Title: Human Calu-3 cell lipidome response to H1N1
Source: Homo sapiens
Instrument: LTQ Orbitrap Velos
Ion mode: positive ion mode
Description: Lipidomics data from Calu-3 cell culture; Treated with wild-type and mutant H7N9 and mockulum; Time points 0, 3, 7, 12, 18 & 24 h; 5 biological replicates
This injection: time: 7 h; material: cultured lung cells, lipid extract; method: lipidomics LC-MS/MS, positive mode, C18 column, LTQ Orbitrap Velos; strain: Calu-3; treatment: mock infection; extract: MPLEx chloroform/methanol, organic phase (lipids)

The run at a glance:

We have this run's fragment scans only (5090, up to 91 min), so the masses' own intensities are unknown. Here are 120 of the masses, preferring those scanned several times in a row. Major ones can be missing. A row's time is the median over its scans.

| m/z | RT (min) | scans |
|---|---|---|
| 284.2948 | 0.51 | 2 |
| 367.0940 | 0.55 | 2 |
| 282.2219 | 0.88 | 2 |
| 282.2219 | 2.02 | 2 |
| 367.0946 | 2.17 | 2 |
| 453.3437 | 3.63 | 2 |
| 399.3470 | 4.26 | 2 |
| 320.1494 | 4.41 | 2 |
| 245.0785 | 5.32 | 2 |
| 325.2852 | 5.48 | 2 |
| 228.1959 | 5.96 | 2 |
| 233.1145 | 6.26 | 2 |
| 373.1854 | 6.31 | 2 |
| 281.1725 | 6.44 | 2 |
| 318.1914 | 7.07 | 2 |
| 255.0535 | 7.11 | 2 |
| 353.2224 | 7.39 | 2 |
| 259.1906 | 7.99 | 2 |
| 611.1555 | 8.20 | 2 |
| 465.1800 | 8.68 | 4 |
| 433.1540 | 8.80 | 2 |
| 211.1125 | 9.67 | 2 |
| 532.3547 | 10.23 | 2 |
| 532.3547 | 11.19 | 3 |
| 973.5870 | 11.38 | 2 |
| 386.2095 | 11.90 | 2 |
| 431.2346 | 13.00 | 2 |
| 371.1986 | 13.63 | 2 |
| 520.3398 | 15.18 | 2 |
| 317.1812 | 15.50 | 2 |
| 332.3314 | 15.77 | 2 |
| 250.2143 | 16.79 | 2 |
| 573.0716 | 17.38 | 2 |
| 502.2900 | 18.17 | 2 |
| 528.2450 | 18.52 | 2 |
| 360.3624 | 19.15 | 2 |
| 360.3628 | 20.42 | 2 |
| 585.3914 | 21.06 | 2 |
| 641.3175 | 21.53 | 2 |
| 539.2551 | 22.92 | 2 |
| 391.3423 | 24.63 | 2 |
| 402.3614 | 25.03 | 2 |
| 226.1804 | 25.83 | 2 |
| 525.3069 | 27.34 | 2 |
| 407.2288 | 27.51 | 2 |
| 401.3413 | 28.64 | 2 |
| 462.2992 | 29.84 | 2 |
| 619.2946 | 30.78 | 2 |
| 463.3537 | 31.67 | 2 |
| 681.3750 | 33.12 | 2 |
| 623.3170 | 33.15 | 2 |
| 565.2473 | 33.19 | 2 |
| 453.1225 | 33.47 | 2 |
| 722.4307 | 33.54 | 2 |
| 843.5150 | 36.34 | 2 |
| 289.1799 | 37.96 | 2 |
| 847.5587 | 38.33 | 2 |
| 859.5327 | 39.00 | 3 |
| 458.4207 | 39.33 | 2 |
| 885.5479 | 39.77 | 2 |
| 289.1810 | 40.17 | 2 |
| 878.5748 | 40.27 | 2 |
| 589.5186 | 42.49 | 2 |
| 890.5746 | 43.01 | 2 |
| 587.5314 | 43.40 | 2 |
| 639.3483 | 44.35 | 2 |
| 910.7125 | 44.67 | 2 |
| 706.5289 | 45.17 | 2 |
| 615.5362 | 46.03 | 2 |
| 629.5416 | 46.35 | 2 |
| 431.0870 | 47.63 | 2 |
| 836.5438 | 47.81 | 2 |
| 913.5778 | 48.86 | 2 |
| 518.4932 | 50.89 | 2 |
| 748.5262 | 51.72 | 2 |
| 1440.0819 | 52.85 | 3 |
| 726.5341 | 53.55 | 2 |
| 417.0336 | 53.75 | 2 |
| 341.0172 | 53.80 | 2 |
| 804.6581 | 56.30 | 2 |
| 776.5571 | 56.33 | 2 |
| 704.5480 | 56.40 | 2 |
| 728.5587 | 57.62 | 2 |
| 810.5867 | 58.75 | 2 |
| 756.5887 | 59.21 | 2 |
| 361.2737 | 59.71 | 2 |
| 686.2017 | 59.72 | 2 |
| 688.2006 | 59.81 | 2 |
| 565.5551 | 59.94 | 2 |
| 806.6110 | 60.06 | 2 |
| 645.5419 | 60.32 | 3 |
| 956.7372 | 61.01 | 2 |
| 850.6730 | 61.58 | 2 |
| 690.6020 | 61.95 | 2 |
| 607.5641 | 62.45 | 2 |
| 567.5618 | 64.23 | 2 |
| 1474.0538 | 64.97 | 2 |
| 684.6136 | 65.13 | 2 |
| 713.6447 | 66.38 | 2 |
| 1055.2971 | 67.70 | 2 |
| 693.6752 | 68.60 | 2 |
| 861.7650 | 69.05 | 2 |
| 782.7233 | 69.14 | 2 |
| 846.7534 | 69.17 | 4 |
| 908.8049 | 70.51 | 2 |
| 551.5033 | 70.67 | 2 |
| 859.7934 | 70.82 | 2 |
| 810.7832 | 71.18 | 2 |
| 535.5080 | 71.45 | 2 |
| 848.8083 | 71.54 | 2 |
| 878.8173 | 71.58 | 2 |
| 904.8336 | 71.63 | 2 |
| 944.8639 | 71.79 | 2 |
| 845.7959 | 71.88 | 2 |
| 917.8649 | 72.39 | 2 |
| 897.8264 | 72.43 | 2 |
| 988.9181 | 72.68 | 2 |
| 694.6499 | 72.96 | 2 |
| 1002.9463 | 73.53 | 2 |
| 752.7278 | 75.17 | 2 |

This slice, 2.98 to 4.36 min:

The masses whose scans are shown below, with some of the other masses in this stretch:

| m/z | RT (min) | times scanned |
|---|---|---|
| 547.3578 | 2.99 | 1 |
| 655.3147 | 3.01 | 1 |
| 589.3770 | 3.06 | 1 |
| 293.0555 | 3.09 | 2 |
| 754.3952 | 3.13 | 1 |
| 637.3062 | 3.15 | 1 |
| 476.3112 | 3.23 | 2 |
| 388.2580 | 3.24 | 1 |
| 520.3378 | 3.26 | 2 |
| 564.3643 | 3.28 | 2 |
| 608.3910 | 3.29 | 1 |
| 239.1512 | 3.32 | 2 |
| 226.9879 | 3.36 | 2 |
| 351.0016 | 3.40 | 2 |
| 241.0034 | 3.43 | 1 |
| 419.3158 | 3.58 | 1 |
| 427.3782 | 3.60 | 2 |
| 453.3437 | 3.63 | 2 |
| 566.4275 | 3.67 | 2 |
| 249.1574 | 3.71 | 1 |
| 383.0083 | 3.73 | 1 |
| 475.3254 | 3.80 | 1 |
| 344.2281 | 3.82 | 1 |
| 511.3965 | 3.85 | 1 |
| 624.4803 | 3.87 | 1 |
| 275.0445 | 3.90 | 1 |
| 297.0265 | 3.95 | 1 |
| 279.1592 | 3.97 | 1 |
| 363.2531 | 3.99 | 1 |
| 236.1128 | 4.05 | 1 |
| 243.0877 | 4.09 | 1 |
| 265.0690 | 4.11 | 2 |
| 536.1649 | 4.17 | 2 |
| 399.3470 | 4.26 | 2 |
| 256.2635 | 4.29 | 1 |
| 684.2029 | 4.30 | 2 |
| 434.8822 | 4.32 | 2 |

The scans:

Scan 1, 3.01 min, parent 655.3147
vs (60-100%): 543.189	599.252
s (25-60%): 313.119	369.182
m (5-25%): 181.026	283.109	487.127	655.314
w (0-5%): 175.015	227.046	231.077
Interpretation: Candidate ion formulas, none certain: C40H44N2NaO5+, score 0.51. The first would be C40H44N2O5 as [M+Na]+. Assuming C40H44N2NaO5+: assigned product ions: 599.252 C36H36N2NaO5+, 543.189 C32H28N2NaO5+, 487.127 C28H20N2NaO5+, 227.046 C15H8NaO+, 181.026 C10H6NaO2+. Mass differences fit C4H8 to 599.252.

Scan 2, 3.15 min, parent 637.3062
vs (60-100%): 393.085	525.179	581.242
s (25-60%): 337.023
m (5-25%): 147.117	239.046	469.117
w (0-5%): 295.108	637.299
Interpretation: Tentative composition C33H51O8P2+. Confidence 0.58.
Possible structures for C33H50O8P2 [M+H]+ (probability): 0.28 CC(C)(C)c1ccc(OP2(=O)OCC3(CO2)COP(=O)(Oc2ccc(C(C)(C)C)cc2C(C)(C)C)OC3)c(C(C)(C)C)c1; 0.72 other
Peak formulas, by exact mass: 147.117 C11H15+; 239.046 C11H12O4P+; 337.023 C11H15O8P2+; 393.085 C15H23O8P2+; 469.117 C21H27O8P2+; 525.179 C25H35O8P2+; 581.242 C29H43O8P2+ loss of C4H8; 637.299 C33H51O8P2+ (precursor)

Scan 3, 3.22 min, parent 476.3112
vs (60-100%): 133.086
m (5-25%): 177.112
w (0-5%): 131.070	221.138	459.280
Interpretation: Candidate ion formulas, none certain: C26H42N3O5+, score 0.21. By mass alone: 133.086 C6H13O3+. Often a marker: 133.086 (polyethylene glycol unit); isomers are possible.

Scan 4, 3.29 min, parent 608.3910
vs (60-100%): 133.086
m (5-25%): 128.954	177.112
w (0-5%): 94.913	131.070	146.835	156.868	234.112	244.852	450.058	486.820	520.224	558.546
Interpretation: Candidate ion formulas, none certain: C30H59NO9P+, score 0.39. By mass alone: 133.086 C6H13O3+. Often a marker: 133.086 (polyethylene glycol unit); isomers are possible.

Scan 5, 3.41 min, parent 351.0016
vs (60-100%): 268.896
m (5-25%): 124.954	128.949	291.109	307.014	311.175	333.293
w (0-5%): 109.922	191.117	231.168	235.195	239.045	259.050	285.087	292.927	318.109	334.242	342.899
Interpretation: Likely salt cluster ion: C8H12O8Na5+. A better scan would help confirm this. Confidence 0.95.

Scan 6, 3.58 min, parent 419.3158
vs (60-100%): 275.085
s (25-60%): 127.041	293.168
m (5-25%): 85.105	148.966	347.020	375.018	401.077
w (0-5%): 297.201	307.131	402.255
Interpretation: Tentative composition C26H43O4+. Some main peaks are unassigned, so the spectrum may be mixed.

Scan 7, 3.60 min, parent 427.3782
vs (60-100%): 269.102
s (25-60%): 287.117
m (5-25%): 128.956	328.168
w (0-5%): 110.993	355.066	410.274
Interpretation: Composition C26H51O4+; not identified further. A better scan would help confirm this. Some main peaks are unassigned, so the spectrum may be mixed.

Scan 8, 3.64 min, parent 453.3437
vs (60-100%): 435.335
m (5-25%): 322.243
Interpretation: Tentatively O=C1CCCCCNC(=O)CCCCCNC(=O)CCCCCNC(=O)CCCCCN1 (C24H44N4O4, [M+H]+). A better scan would help confirm this. Confidence 0.60.
Possible structures for C24H44N4O4 [M+H]+ (probability): 0.60 O=C1CCCCCNC(=O)CCCCCNC(=O)CCCCCNC(=O)CCCCCN1; 0.40 other
Peak formulas, by exact mass: 435.335 C24H43N4O3+ loss of H2O

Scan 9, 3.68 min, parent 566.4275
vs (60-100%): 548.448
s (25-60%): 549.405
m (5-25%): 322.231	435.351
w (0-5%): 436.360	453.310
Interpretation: Tentative composition C30H56N5O5+. A better scan would help confirm this. Some main peaks are unassigned, so the spectrum may be mixed.

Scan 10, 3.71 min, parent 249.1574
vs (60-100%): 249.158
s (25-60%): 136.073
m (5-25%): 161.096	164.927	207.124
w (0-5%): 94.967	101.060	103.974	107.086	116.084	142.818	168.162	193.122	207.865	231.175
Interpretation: Composition C12H22N2NaO2+; not identified further. A better scan would help confirm this. Confidence 0.96.
Peak formulas, by exact mass: 101.060 C5H9O2+; 107.086 C8H11+; 136.073 C6H11NNaO+; 161.096 C11H13O+; 193.122 C12H17O2+; 249.158 C12H22N2NaO2+ (precursor)

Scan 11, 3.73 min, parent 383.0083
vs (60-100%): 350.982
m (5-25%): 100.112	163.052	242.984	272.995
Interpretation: Mass differences fit CH4O to 350.982. By mass alone: 100.112 C6H14N+.

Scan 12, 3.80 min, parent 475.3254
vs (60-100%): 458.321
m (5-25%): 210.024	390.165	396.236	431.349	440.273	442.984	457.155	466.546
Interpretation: Likely formula C24H44N4O4 ([M+Na]+, ion C24H44N4NaO4+). This ion alone may not settle the call. Confidence 0.82.
Peak formulas, by exact mass: 458.321 C24H43N4NaO3+•

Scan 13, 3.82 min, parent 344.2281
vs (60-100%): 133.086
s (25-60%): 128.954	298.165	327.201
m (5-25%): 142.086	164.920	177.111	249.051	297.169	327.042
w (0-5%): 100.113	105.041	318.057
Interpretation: [M+NH4]+ of C14H30O8; a weak lead is heptaethylene glycol, OCCOCCOCCOCCOCCOCCOCCO or something close to it. Confidence 0.57.
Possible structures for C14H30O8 [M+NH4]+ (probability): 0.33 heptaethylene glycol, OCCOCCOCCOCCOCCOCCOCCO; 0.67 other
Peak formulas, by exact mass: 133.086 C6H13O3+; 177.111 C8H17O4+; 327.201 C14H31O8+ loss of NH3

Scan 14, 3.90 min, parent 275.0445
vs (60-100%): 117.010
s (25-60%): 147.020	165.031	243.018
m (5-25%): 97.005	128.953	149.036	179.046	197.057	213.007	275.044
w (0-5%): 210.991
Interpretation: Likely calcium adduct ion: CaC10H14NO4Na+. Confidence 0.61.

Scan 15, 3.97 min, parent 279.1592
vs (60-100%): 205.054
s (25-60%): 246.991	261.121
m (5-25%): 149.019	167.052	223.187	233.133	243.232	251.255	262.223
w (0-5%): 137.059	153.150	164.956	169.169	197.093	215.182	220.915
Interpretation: Tentative composition C16H23O4+. A better scan would help confirm this. Some main peaks are unassigned, so the spectrum may be mixed.

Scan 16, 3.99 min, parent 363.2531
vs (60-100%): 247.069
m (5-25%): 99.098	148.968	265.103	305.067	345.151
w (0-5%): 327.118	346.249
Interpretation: Tentative composition C22H35O4+. A better scan would help confirm this. Some main peaks are unassigned, so the spectrum may be mixed.

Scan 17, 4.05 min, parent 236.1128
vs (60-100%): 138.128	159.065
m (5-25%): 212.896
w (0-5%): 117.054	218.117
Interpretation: Candidate ion formulas, none certain: C9H18NO6+, score 0.18.

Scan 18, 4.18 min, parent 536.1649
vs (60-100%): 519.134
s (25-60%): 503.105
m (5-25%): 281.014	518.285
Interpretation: Reads as siloxane background ion. A better scan would help confirm this. Confidence 0.93.

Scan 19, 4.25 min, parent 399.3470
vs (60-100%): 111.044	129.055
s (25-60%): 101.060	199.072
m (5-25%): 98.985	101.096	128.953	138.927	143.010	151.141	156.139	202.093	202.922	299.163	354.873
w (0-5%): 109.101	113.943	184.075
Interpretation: Likely formula C24H46O4 ([M+H]+, ion C24H47O4+). Confidence 0.96. Class: Fatty Acyls.
Possible structures for C24H46O4 [M+H]+ (probability): 0.13 bis(7-methyloctyl) hexanedioate, CC(C)CCCCCCOC(=O)CCCCC(=O)OCCCCCCC(C)C; 0.05 bis(3,5,5-trimethylhexyl) hexanedioate, CC(CCOC(=O)CCCCC(=O)OCCC(C)CC(C)(C)C)CC(C)(C)C; 0.04 dinonyl hexanedioate, CCCCCCCCCOC(=O)CCCCC(=O)OCCCCCCCCC; 0.78 other
Peak formulas, by exact mass: 101.060 C5H9O2+; 101.096 C6H13O+; 109.101 C8H13+; 111.044 C6H7O2+; 129.055 C6H9O3+

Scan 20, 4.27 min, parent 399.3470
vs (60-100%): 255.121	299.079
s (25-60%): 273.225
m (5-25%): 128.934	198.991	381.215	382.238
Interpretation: Composition C24H47O4+; not identified further. A better scan would help confirm this. Some main peaks are unassigned, so the spectrum may be mixed.

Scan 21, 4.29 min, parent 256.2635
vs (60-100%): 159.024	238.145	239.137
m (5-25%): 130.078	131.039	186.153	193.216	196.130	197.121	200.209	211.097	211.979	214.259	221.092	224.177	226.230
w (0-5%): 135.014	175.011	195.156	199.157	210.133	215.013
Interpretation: Tentative composition C16H34NO+. A better scan would help confirm this. Some main peaks are unassigned, so the spectrum may be mixed.

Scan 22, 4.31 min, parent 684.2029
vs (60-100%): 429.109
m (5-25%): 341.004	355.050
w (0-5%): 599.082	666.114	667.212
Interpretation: Reads as siloxane background ion. A better scan would help confirm this. Confidence 0.93.

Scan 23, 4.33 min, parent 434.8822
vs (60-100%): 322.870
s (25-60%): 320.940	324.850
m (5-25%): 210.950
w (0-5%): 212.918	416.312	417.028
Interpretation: Reads as inorganic or metal-containing ion. Confidence 0.65.

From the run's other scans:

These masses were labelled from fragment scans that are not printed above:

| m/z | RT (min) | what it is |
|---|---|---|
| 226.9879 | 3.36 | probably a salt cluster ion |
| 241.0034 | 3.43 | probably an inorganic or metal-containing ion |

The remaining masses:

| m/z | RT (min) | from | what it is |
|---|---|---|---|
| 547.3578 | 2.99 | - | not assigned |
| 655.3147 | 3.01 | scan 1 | not assigned |
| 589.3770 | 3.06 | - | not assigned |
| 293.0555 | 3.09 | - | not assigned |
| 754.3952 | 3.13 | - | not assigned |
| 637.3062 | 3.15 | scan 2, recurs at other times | tentatively C33H51O8P2+ (perhaps background, or a peak's tail) |
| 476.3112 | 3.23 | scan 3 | not assigned |
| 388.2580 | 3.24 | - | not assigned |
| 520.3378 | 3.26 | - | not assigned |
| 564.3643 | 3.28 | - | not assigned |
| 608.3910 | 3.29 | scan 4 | not assigned |
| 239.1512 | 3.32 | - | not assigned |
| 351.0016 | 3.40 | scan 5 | probably a salt cluster ion |
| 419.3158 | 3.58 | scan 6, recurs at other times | tentatively C26H43O4+ (the spectrum may be mixed) (perhaps background, or a peak's tail) |
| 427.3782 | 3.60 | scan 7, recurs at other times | probably C26H51O4+ (the spectrum may be mixed) (perhaps background, or a peak's tail) |
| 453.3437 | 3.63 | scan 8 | tentatively O=C1CCCCCNC(=O)CCCCCNC(=O)CCCCCNC(=O)CCCCCN1, C24H44N4O4 [M+H]+, usually a lab contaminant |
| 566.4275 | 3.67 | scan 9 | tentatively C30H56N5O5+ (the spectrum may be mixed) |
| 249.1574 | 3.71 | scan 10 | probably C12H22N2NaO2+ |
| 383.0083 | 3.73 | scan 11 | not assigned |
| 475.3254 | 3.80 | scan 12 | probably C24H44N4O4 [M+Na]+ |
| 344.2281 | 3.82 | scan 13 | tentatively heptaethylene glycol or an isomer, C14H30O8 [M+NH4]+, usually a lab contaminant |
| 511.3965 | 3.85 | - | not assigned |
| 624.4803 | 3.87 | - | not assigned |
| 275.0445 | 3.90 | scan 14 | probably a calcium adduct ion |
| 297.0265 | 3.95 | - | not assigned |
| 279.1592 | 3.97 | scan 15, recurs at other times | tentatively C16H23O4+ (the spectrum may be mixed) (perhaps background, or a peak's tail) |
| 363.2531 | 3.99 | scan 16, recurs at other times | tentatively C22H35O4+ (the spectrum may be mixed) (perhaps background, or a peak's tail) |
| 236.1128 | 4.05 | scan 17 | not assigned |
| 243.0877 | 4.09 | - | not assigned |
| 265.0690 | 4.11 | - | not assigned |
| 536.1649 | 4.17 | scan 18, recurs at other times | probably a siloxane background ion (perhaps background, or a peak's tail) |
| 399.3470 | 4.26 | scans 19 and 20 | probably C24H46O4 [M+H]+ |
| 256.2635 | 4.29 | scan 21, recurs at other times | tentatively C16H34NO+ (the spectrum may be mixed) (perhaps background, or a peak's tail) |
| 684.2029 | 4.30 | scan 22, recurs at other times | probably a siloxane background ion (perhaps background, or a peak's tail) |
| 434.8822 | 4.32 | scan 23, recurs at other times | probably an inorganic or metal-containing ion (perhaps background, or a peak's tail) |